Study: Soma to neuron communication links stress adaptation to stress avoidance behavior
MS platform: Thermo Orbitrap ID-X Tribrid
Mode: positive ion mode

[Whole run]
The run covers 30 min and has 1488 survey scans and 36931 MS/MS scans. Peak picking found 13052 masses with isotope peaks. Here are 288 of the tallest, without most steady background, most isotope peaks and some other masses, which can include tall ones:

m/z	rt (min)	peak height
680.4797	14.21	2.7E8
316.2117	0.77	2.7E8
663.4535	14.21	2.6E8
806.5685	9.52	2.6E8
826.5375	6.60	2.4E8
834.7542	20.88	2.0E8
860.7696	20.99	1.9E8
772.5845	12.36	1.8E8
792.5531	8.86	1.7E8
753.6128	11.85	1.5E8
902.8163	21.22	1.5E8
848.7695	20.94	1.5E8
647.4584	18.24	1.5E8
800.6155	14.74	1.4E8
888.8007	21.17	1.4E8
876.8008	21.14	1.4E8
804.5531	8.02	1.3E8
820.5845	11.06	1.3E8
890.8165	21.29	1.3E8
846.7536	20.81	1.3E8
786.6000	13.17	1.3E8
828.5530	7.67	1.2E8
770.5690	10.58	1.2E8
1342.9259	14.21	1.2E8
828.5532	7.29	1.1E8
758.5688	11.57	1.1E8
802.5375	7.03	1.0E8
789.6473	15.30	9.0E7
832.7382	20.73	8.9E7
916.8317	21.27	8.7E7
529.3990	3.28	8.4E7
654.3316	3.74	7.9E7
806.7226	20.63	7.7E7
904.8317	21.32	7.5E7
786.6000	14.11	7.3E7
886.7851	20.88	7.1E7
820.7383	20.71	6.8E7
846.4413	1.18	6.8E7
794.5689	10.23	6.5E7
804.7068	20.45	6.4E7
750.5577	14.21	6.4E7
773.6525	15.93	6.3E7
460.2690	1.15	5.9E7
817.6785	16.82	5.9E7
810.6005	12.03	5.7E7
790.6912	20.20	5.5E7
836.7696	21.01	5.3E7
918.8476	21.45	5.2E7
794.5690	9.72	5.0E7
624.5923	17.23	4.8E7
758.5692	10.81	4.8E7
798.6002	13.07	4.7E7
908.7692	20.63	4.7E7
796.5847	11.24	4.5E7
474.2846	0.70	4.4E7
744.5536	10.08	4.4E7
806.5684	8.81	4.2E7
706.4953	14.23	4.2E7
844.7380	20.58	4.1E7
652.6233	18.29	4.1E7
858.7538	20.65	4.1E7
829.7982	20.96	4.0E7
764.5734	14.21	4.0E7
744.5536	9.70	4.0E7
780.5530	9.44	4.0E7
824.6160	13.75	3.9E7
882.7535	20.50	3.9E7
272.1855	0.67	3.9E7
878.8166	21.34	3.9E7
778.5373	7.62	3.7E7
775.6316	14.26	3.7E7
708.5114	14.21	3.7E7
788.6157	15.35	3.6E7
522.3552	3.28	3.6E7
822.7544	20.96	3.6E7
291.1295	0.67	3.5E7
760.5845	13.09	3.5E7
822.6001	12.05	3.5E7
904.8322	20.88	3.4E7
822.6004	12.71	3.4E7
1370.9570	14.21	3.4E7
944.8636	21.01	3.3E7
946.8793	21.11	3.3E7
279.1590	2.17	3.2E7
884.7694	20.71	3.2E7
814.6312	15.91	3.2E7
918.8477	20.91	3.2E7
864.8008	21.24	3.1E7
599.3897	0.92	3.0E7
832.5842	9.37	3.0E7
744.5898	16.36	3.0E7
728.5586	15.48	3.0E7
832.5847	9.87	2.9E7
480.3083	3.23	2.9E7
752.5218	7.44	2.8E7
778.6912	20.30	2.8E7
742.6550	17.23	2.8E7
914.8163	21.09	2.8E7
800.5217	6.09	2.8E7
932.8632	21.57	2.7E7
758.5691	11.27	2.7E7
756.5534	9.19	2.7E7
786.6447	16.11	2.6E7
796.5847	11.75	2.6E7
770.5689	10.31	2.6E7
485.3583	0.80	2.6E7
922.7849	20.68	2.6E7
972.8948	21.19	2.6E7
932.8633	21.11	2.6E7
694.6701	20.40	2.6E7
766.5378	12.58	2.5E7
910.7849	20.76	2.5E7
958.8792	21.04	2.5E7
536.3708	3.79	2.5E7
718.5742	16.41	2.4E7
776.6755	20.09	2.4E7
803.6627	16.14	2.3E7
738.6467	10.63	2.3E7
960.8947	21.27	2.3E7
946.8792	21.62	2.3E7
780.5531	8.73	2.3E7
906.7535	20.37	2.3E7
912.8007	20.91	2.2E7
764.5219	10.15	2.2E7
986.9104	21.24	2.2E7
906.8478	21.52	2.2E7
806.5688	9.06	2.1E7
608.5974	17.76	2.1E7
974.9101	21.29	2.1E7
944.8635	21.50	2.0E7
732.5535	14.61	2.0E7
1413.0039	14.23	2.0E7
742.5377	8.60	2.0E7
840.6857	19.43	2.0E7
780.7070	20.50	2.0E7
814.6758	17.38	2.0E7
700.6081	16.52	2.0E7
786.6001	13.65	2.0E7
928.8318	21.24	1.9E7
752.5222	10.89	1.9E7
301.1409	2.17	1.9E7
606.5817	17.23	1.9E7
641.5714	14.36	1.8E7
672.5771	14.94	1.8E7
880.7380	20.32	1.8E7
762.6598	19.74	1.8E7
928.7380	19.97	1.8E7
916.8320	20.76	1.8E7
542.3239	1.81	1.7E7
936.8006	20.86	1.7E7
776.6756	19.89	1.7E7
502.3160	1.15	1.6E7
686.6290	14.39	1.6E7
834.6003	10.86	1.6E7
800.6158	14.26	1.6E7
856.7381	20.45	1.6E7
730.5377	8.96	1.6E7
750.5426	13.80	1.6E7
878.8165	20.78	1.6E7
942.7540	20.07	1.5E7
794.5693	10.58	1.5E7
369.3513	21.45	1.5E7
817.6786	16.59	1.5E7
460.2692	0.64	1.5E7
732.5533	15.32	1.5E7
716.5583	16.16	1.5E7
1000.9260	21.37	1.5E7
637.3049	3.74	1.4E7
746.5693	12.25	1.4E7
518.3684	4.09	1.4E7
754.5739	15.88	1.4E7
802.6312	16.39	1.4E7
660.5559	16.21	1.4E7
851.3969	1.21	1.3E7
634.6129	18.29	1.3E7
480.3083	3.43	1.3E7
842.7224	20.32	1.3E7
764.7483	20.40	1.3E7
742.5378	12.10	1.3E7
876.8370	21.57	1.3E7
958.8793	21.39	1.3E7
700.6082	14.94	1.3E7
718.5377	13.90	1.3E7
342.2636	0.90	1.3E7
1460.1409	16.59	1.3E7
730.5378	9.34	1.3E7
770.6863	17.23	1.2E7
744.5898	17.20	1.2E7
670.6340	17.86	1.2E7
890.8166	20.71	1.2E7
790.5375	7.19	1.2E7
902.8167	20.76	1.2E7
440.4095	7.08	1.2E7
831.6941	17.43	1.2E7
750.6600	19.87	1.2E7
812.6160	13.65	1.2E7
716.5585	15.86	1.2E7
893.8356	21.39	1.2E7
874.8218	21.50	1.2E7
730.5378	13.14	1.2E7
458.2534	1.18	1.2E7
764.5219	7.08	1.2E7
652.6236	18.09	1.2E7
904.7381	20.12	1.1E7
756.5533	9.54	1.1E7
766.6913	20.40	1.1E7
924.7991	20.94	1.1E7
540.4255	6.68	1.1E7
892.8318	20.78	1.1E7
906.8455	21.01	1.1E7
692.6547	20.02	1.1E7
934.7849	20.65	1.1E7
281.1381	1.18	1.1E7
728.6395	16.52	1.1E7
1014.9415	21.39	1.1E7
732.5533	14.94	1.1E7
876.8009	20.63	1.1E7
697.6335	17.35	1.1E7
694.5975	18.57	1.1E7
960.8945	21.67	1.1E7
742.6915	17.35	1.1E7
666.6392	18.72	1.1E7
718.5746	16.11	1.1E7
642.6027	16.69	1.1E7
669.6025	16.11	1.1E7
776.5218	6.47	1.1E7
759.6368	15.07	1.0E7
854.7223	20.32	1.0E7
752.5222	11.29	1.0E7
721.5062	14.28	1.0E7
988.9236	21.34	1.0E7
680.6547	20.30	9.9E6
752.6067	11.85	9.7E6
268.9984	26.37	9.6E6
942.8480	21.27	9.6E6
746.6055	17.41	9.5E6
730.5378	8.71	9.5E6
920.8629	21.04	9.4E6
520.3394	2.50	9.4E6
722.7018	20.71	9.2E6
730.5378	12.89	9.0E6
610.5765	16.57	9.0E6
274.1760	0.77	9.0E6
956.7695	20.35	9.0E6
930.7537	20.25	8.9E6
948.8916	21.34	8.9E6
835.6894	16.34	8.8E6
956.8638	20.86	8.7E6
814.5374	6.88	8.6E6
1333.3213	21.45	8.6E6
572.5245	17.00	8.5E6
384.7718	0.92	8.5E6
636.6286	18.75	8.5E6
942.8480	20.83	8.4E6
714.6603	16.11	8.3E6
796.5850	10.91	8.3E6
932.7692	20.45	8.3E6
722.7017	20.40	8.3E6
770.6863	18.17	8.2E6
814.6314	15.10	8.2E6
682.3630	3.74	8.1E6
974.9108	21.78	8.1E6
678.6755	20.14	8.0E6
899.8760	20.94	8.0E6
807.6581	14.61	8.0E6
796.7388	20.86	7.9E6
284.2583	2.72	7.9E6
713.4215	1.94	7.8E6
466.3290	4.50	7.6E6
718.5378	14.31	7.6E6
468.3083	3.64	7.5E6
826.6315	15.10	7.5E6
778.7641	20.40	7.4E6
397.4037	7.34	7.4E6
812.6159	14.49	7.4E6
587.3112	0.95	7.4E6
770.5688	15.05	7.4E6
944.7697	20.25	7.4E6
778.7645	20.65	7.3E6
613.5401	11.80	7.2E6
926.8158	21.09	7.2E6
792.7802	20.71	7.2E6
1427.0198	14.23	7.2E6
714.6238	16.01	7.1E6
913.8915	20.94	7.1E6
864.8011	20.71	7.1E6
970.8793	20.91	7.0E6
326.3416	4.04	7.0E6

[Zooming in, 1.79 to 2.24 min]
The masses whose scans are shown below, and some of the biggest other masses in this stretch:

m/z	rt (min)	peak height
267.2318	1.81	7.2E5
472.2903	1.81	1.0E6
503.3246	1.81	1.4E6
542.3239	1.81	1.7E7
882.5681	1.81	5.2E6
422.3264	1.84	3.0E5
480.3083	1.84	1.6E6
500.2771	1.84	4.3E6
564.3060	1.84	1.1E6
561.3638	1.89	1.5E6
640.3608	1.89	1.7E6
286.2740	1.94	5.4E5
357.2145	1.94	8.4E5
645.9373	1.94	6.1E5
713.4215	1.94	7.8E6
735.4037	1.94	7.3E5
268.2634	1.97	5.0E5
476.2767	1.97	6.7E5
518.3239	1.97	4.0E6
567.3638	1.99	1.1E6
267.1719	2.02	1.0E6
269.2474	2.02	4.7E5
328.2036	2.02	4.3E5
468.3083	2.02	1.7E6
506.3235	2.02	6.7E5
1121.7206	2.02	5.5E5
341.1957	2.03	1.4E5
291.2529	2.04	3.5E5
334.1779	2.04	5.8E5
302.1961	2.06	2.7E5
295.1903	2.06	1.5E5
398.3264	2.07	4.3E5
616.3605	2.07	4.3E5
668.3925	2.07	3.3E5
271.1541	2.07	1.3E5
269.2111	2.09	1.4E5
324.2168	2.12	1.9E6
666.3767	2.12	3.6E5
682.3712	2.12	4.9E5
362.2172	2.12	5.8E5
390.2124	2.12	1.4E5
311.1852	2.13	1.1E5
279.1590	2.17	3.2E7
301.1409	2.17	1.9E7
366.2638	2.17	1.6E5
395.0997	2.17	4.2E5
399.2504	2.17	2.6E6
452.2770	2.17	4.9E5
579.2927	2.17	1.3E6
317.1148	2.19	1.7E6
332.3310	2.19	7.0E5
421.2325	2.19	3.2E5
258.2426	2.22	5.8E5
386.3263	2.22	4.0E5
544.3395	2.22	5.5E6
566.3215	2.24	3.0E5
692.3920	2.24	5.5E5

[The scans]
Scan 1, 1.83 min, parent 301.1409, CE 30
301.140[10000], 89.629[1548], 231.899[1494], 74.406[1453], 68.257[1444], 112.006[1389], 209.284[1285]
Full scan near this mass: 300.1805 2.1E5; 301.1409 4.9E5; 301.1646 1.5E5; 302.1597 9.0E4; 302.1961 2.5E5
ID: Ion formula C16H22NaO4+; adduct and structure open. A better scan would help confirm this.

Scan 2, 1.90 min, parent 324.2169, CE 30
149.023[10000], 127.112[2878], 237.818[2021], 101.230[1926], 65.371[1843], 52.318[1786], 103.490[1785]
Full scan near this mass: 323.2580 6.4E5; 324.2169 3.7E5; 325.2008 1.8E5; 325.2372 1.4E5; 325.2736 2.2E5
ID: Tentative composition C18H30NO4+. Likely class: Benzene and substituted derivatives.
Peak formulas, by exact mass:
  127.112 = C8H15O+
  149.023 = C8H5O3+

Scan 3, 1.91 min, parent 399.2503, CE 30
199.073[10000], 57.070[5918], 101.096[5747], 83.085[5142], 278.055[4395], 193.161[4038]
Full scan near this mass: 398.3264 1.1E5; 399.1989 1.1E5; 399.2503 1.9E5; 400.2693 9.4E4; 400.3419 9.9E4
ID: Likely Tri(butoxyethyl)phosphate, CCCCOCCOP(=O)(OCCOCCCC)OCCOCCCC (C18H39O7P, [M+H]+). Likely class: Organic phosphoric acids and derivatives. The spectrum may be mixed.
Peak formulas, by exact mass:
  57.070 = C4H9+
  83.085 = C6H11+
  101.096 = C6H13O+
  199.073 = C6H16O5P+
Structure candidates for C18H39O7P [M+H]+, most likely first:
  Tri(butoxyethyl)phosphate, CCCCOCCOP(=O)(OCCOCCCC)OCCOCCCC: 0.79
  tris[2-(2-methylpropoxy)ethyl] phosphate, CC(C)COCCOP(=O)(OCCOCC(C)C)OCCOCC(C)C: 0.04
  other: 0.17

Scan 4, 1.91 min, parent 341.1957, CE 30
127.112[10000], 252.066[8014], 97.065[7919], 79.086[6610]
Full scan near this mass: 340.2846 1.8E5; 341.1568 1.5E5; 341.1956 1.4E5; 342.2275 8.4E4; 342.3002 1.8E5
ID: Tentative composition C18H29O6+. A better scan would help confirm this. The spectrum may be mixed.
Peak formulas, by exact mass:
  97.065 = C6H9O+
  127.112 = C8H15O+

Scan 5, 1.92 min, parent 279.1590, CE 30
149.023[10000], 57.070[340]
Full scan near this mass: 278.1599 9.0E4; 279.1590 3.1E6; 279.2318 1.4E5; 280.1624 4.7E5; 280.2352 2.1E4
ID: Appears at about the same time as scan 1, and the two masses fit one molecule, C16H22O4, as [M+Na]+ there and [M+H]+ here. Tentatively Dibutyl phthalate, CCCCOC(=O)c1ccccc1C(=O)OCCCC or a related isomer (C16H22O4, [M+H]+).
Peak formulas, by exact mass:
  149.023 = C8H5O3+

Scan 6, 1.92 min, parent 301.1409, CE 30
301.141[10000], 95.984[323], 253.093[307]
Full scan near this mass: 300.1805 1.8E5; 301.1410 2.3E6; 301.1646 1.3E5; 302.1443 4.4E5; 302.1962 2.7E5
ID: Appears at about the same time as scan 5, and together they fit one molecule, C16H22O4, as [M+H]+ there and [M+Na]+ here. That would make the ion C16H22NaO4+.
Peak formulas, by exact mass:
  95.984 = C4O3+•
  301.141 = C16H22NaO4+ precursor
Structure candidates for C16H22O4 [M+Na]+, most likely first:
  Dibutyl phthalate, CCCCOC(=O)c1ccccc1C(=O)OCCCC: 0.29
  Dibutyl terephthalate, CCCCOC(=O)c1ccc(C(=O)OCCCC)cc1: 0.09
  Diisobutyl phthalate, CC(C)COC(=O)c1ccccc1C(=O)OCC(C)C: 0.05
  other: 0.57

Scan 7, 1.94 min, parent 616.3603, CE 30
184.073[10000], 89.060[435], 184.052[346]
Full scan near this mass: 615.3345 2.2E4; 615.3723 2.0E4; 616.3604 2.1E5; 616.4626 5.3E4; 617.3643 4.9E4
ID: Formula candidates: C31H55NO9P+ 0.87. The first would be C31H54NO9P as [M+H]+.

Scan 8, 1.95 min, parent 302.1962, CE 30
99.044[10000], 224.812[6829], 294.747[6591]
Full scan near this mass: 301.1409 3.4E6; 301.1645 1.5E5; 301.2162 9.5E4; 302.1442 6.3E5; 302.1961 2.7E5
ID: Tentative composition C15H28NO5+. The spectrum may be mixed.

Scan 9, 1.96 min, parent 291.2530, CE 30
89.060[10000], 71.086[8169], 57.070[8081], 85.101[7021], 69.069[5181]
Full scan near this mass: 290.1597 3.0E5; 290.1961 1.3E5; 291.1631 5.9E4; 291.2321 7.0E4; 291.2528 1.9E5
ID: Likely formula C16H34O4 ([M+H]+, ion C16H35O4+).
Peak formulas, by exact mass:
  57.070 = C4H9+
  69.069 = C5H9+
  71.086 = C5H11+
  85.101 = C6H13+
Structure candidates for C16H34O4 [M+H]+, most likely first:
  2-[2-(2-decoxyethoxy)ethoxy]ethanol, CCCCCCCCCCOCCOCCOCCO: 0.48
  2-[2-[2-(7-methylnonoxy)ethoxy]ethoxy]ethanol, CCC(C)CCCCCCOCCOCCOCCO: 0.03
  2-[2-[2-(8-methylnonoxy)ethoxy]ethoxy]ethanol, CC(C)CCCCCCCOCCOCCOCCO: 0.03
  other: 0.46

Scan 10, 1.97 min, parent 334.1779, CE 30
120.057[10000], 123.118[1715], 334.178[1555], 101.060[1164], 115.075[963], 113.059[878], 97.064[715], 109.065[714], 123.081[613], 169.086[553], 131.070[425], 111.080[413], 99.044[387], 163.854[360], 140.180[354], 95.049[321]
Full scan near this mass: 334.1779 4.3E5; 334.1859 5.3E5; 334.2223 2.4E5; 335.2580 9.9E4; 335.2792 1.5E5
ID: Formula candidates: C15H29NO5P+ 0.74. The first would be C15H28NO5P as [M+H]+. Assuming C15H29NO5P+: assigned product ions: 123.118 C9H15+, 123.081 C8H11O+, 115.075 C6H11O2+, 113.059 C6H9O2+, 111.080 C7H11O+, 109.065 C7H9O+, 101.060 C5H9O2+, 97.064 C6H9O+. The spectrum may be mixed.

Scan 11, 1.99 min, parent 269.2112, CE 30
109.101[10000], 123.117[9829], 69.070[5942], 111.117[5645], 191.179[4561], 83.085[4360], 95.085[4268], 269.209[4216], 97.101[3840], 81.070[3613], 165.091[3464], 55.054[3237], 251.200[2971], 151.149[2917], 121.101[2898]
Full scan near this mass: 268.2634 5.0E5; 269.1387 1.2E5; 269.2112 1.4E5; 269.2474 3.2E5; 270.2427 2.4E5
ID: Ion formula C16H29O3+; adduct and structure open.
Peak formulas, by exact mass:
  55.054 = C4H7+
  69.070 = C5H9+
  81.070 = C6H9+
  83.085 = C6H11+
  95.085 = C7H11+
  97.101 = C7H13+
  109.101 = C8H13+
  111.117 = C8H15+
  121.101 = C9H13+
  123.117 = C9H15+
  151.149 = C11H19+
  191.179 = C14H23+ (loss of C2H6O3)
  251.200 = C16H27O2+ (loss of H2O)
  269.209 = C16H29O3+ precursor

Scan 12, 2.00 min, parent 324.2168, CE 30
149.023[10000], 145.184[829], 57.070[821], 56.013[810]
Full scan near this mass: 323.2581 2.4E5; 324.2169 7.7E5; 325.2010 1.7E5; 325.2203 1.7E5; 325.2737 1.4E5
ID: Ion formula C18H30NO4+; adduct and structure open.
Peak formulas, by exact mass:
  56.013 = C2H2NO+
  57.070 = C4H9+
  149.023 = C8H5O3+

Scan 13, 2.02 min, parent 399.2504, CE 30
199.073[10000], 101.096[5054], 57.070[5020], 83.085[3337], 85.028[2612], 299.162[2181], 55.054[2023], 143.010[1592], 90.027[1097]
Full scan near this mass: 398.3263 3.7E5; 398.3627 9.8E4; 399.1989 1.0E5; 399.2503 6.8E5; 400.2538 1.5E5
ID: Tri(butoxyethyl)phosphate, CCCCOCCOP(=O)(OCCOCCCC)OCCOCCCC; C18H39O7P, [M+H]+. No standard was run.
Peak formulas, by exact mass:
  55.054 = C4H7+
  57.070 = C4H9+
  83.085 = C6H11+
  85.028 = C4H5O2+
  101.096 = C6H13O+
  143.010 = C2H8O5P+
  199.073 = C6H16O5P+
  299.162 = C12H28O6P+
Structure candidates for C18H39O7P [M+H]+, most likely first:
  Tri(butoxyethyl)phosphate, CCCCOCCOP(=O)(OCCOCCCC)OCCOCCCC: 0.95
  other: 0.05

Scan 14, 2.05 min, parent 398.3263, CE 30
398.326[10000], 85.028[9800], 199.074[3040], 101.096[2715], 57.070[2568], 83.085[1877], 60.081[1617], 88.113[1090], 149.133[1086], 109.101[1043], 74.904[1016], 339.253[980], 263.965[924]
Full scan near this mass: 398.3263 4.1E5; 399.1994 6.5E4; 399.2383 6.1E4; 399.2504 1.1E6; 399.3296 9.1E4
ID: Lipid: CAR 16:1 (C23H43NO4, [M+H]+).
Peak formulas, by exact mass:
  57.070 = C4H9+
  60.081 = C3H10N+
  83.085 = C6H11+
  85.028 = C4H5O2+
  88.113 = C5H14N+
  101.096 = C6H13O+
  109.101 = C8H13+
  149.133 = C11H17+
  339.253 = C20H35O4+ (loss of C3H9N)
  398.326 = C23H44NO4+ precursor

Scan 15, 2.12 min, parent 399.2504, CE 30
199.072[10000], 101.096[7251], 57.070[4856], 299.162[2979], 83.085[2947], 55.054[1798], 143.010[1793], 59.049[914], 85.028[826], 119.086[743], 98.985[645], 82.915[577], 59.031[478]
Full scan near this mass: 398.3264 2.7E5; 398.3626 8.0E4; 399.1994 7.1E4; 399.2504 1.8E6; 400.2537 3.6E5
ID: Tri(butoxyethyl)phosphate, CCCCOCCOP(=O)(OCCOCCCC)OCCOCCCC; C18H39O7P, [M+H]+. No standard was run.
Peak formulas, by exact mass:
  55.054 = C4H7+
  57.070 = C4H9+
  59.049 = C3H7O+
  83.085 = C6H11+
  85.028 = C4H5O2+
  98.985 = H4O4P+
  101.096 = C6H13O+
  119.086 = C9H11+
  143.010 = C2H8O5P+
  199.072 = C6H16O5P+
Structure candidates for C18H39O7P [M+H]+, most likely first:
  Tri(butoxyethyl)phosphate, CCCCOCCOP(=O)(OCCOCCCC)OCCOCCCC: 0.96
  other: 0.04

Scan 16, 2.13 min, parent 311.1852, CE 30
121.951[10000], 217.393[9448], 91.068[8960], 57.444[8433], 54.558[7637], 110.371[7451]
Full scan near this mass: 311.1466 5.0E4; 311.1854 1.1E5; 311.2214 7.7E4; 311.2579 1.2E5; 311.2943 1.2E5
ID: Tentative composition C17H27O5+. A better scan would help confirm this. Much of the strong signal is not assigned to this ion. The spectrum may be mixed.

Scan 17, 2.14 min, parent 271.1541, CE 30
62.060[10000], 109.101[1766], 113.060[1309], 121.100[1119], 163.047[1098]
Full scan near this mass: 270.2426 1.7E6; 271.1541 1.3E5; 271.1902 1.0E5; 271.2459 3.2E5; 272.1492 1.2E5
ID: Tentative composition C14H23O5+. Another ion of the same compound would help confirm this. Much of the strong signal is not assigned to this ion. The spectrum may be mixed.

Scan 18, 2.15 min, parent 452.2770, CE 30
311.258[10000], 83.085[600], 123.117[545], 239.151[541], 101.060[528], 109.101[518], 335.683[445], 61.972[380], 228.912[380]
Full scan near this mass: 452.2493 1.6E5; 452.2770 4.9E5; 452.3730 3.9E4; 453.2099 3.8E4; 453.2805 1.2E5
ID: Fragments are those of a lysophosphatidylethanolamine. Mass fits LPE 16:1, C21H42NO7P, as [M+H]+.
Peak formulas, by exact mass:
  83.085 = C6H11+
  101.060 = C5H9O2+
  109.101 = C8H13+
  123.117 = C9H15+
  311.258 = C19H35O3+

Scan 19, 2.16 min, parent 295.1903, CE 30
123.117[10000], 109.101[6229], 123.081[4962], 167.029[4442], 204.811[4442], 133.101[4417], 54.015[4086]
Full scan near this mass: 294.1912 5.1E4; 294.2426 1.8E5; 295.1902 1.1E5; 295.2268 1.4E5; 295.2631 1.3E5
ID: Tentative composition C17H27O4+. The spectrum may be mixed.
Peak formulas, by exact mass:
  109.101 = C8H13+
  123.081 = C8H11O+
  123.117 = C9H15+
  133.101 = C10H13+

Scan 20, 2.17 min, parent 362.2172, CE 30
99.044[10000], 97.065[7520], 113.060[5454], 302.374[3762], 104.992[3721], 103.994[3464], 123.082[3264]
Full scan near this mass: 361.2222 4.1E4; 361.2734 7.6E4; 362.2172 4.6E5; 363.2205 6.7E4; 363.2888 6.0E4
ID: Tentative composition C17H32NO7+.
Peak formulas, by exact mass:
  97.065 = C6H9O+
  99.044 = C5H7O2+
  113.060 = C6H9O2+
Structure candidates for C17H28O7 [M+NH4]+, most likely first:
  [6-oxo-6-(2-prop-2-enoyloxyethoxy)hexyl] 6-hydroxyhexanoate, C=CC(=O)OCCOC(=O)CCCCCOC(=O)CCCCCO: 0.22
  other: 0.78

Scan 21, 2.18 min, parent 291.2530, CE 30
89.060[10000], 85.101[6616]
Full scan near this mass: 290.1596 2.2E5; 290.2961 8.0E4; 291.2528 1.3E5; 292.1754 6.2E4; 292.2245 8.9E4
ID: Likely formula C16H34O4 ([M+H]+, ion C16H35O4+). A better scan would help confirm this. The spectrum may be mixed.
Peak formulas, by exact mass:
  85.101 = C6H13+
Structure candidates for C16H34O4 [M+H]+, most likely first:
  2-[2-(2-decoxyethoxy)ethoxy]ethanol, CCCCCCCCCCOCCOCCOCCO: 0.45
  other: 0.55

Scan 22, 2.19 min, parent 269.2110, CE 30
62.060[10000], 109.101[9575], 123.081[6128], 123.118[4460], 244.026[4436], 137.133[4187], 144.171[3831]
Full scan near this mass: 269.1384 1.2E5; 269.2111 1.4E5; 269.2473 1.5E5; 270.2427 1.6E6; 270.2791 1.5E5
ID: Tentative composition C16H29O3+. A better scan would help confirm this. The spectrum may be mixed.

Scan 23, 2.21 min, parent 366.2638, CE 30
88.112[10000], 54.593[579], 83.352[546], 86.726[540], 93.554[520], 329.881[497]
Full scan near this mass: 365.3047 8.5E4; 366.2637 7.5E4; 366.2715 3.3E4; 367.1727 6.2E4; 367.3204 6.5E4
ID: Tentative composition C21H36NO4+. A better scan would help confirm this.
Peak formulas, by exact mass:
  88.112 = C5H14N+

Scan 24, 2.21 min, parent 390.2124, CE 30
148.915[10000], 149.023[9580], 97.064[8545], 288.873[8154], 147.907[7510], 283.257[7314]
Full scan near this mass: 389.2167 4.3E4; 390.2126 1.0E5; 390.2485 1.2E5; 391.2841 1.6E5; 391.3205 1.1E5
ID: Tentative composition C18H32NO8+. A better scan would help confirm this. Much of the strong signal is not assigned to this ion. The spectrum may be mixed.

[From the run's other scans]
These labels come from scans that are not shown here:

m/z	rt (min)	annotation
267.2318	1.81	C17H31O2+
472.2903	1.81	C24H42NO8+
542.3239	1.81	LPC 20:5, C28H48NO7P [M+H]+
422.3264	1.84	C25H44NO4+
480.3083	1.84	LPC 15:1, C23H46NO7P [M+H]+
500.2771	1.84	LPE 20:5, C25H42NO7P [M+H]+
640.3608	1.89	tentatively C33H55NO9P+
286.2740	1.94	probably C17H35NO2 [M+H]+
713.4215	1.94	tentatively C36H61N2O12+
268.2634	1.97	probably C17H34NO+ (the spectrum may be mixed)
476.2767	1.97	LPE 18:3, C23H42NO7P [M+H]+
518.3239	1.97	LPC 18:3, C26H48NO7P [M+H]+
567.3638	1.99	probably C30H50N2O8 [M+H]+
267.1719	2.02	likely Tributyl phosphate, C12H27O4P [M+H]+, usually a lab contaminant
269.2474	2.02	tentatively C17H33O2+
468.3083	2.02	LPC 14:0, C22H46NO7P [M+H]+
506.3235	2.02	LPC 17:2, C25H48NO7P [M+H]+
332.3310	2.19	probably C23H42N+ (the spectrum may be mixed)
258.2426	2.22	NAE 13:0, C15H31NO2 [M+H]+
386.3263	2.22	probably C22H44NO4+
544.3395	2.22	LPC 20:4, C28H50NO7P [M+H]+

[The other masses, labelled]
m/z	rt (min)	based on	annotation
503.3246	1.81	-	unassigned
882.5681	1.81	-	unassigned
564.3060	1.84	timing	probably [M+Na]+ of the molecule that gives 542.3239 (LPC 20:5)
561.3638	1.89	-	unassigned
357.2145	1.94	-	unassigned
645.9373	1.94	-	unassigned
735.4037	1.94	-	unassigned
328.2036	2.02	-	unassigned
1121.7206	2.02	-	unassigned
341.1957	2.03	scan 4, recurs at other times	tentatively C18H29O6+ (the spectrum may be mixed) (perhaps background, or a peak's tail)
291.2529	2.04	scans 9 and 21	probably C16H34O4 [M+H]+
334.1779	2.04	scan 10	unassigned
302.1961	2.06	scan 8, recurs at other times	tentatively C15H28NO5+ (the spectrum may be mixed) (perhaps background, or a peak's tail)
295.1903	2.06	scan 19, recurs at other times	tentatively C17H27O4+ (the spectrum may be mixed) (perhaps background, or a peak's tail)
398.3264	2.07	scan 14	CAR 16:1, C23H43NO4 [M+H]+
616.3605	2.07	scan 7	unassigned
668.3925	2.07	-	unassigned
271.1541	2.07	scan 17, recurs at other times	tentatively C14H23O5+ (the spectrum may be mixed) (perhaps background, or a peak's tail)
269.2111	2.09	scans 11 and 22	C16H29O3+
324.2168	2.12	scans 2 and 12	tentatively C18H30NO4+
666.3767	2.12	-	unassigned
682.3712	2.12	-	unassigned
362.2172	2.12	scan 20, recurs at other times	tentatively C17H32NO7+ (perhaps background, or a peak's tail)
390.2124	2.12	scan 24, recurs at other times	tentatively C18H32NO8+ (the spectrum may be mixed) (perhaps background, or a peak's tail)
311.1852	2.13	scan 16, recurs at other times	tentatively C17H27O5+ (the spectrum may be mixed) (perhaps background, or a peak's tail)
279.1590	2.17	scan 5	tentatively Dibutyl phthalate or an isomer, C16H22O4 [M+H]+, usually a lab contaminant
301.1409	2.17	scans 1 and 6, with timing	probably [M+Na]+ of the molecule that gives 279.1590 (tentatively Dibutyl phthalate or an isomer), usually a lab contaminant
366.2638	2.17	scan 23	tentatively C21H36NO4+
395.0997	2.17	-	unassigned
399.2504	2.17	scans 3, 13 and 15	likely Tri(butoxyethyl)phosphate, C18H39O7P [M+H]+ (the spectrum may be mixed), usually a lab contaminant
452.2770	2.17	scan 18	LPE 16:1, C21H42NO7P [M+H]+
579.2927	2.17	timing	probably [2M+Na]+ of the molecule that gives 279.1590 (tentatively Dibutyl phthalate or an isomer), usually a lab contaminant
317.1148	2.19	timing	probably [M+K]+ of the molecule that gives 279.1590 (tentatively Dibutyl phthalate or an isomer), usually a lab contaminant
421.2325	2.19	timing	probably [M+Na]+ of the molecule that gives 399.2504 (likely Tri(butoxyethyl)phosphate), usually a lab contaminant
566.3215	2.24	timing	probably [M+Na]+ of the molecule that gives 544.3395 (LPC 20:4)
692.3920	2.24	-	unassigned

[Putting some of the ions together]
- At 1.81 min, 2 masses probably come from one molecule, LPC 20:5 (C28H48NO7P): 542.3239 [M+H]+ and 564.3060 [M+Na]+.
- At 2.17 min, 2 masses probably come from one molecule, likely Tri(butoxyethyl)phosphate (C18H39O7P), usually a lab contaminant: 399.2504 [M+H]+ and 421.2325 [M+Na]+.
- At 2.17 min, 4 masses probably come from one molecule, tentatively Dibutyl phthalate or an isomer (C16H22O4), usually a lab contaminant: 279.1590 [M+H]+, 301.1409 [M+Na]+, 317.1148 [M+K]+ and 579.2927 [2M+Na]+.
- At 2.22 min, 2 masses probably come from one molecule, LPC 20:4 (C28H50NO7P): 544.3395 [M+H]+ and 566.3215 [M+Na]+.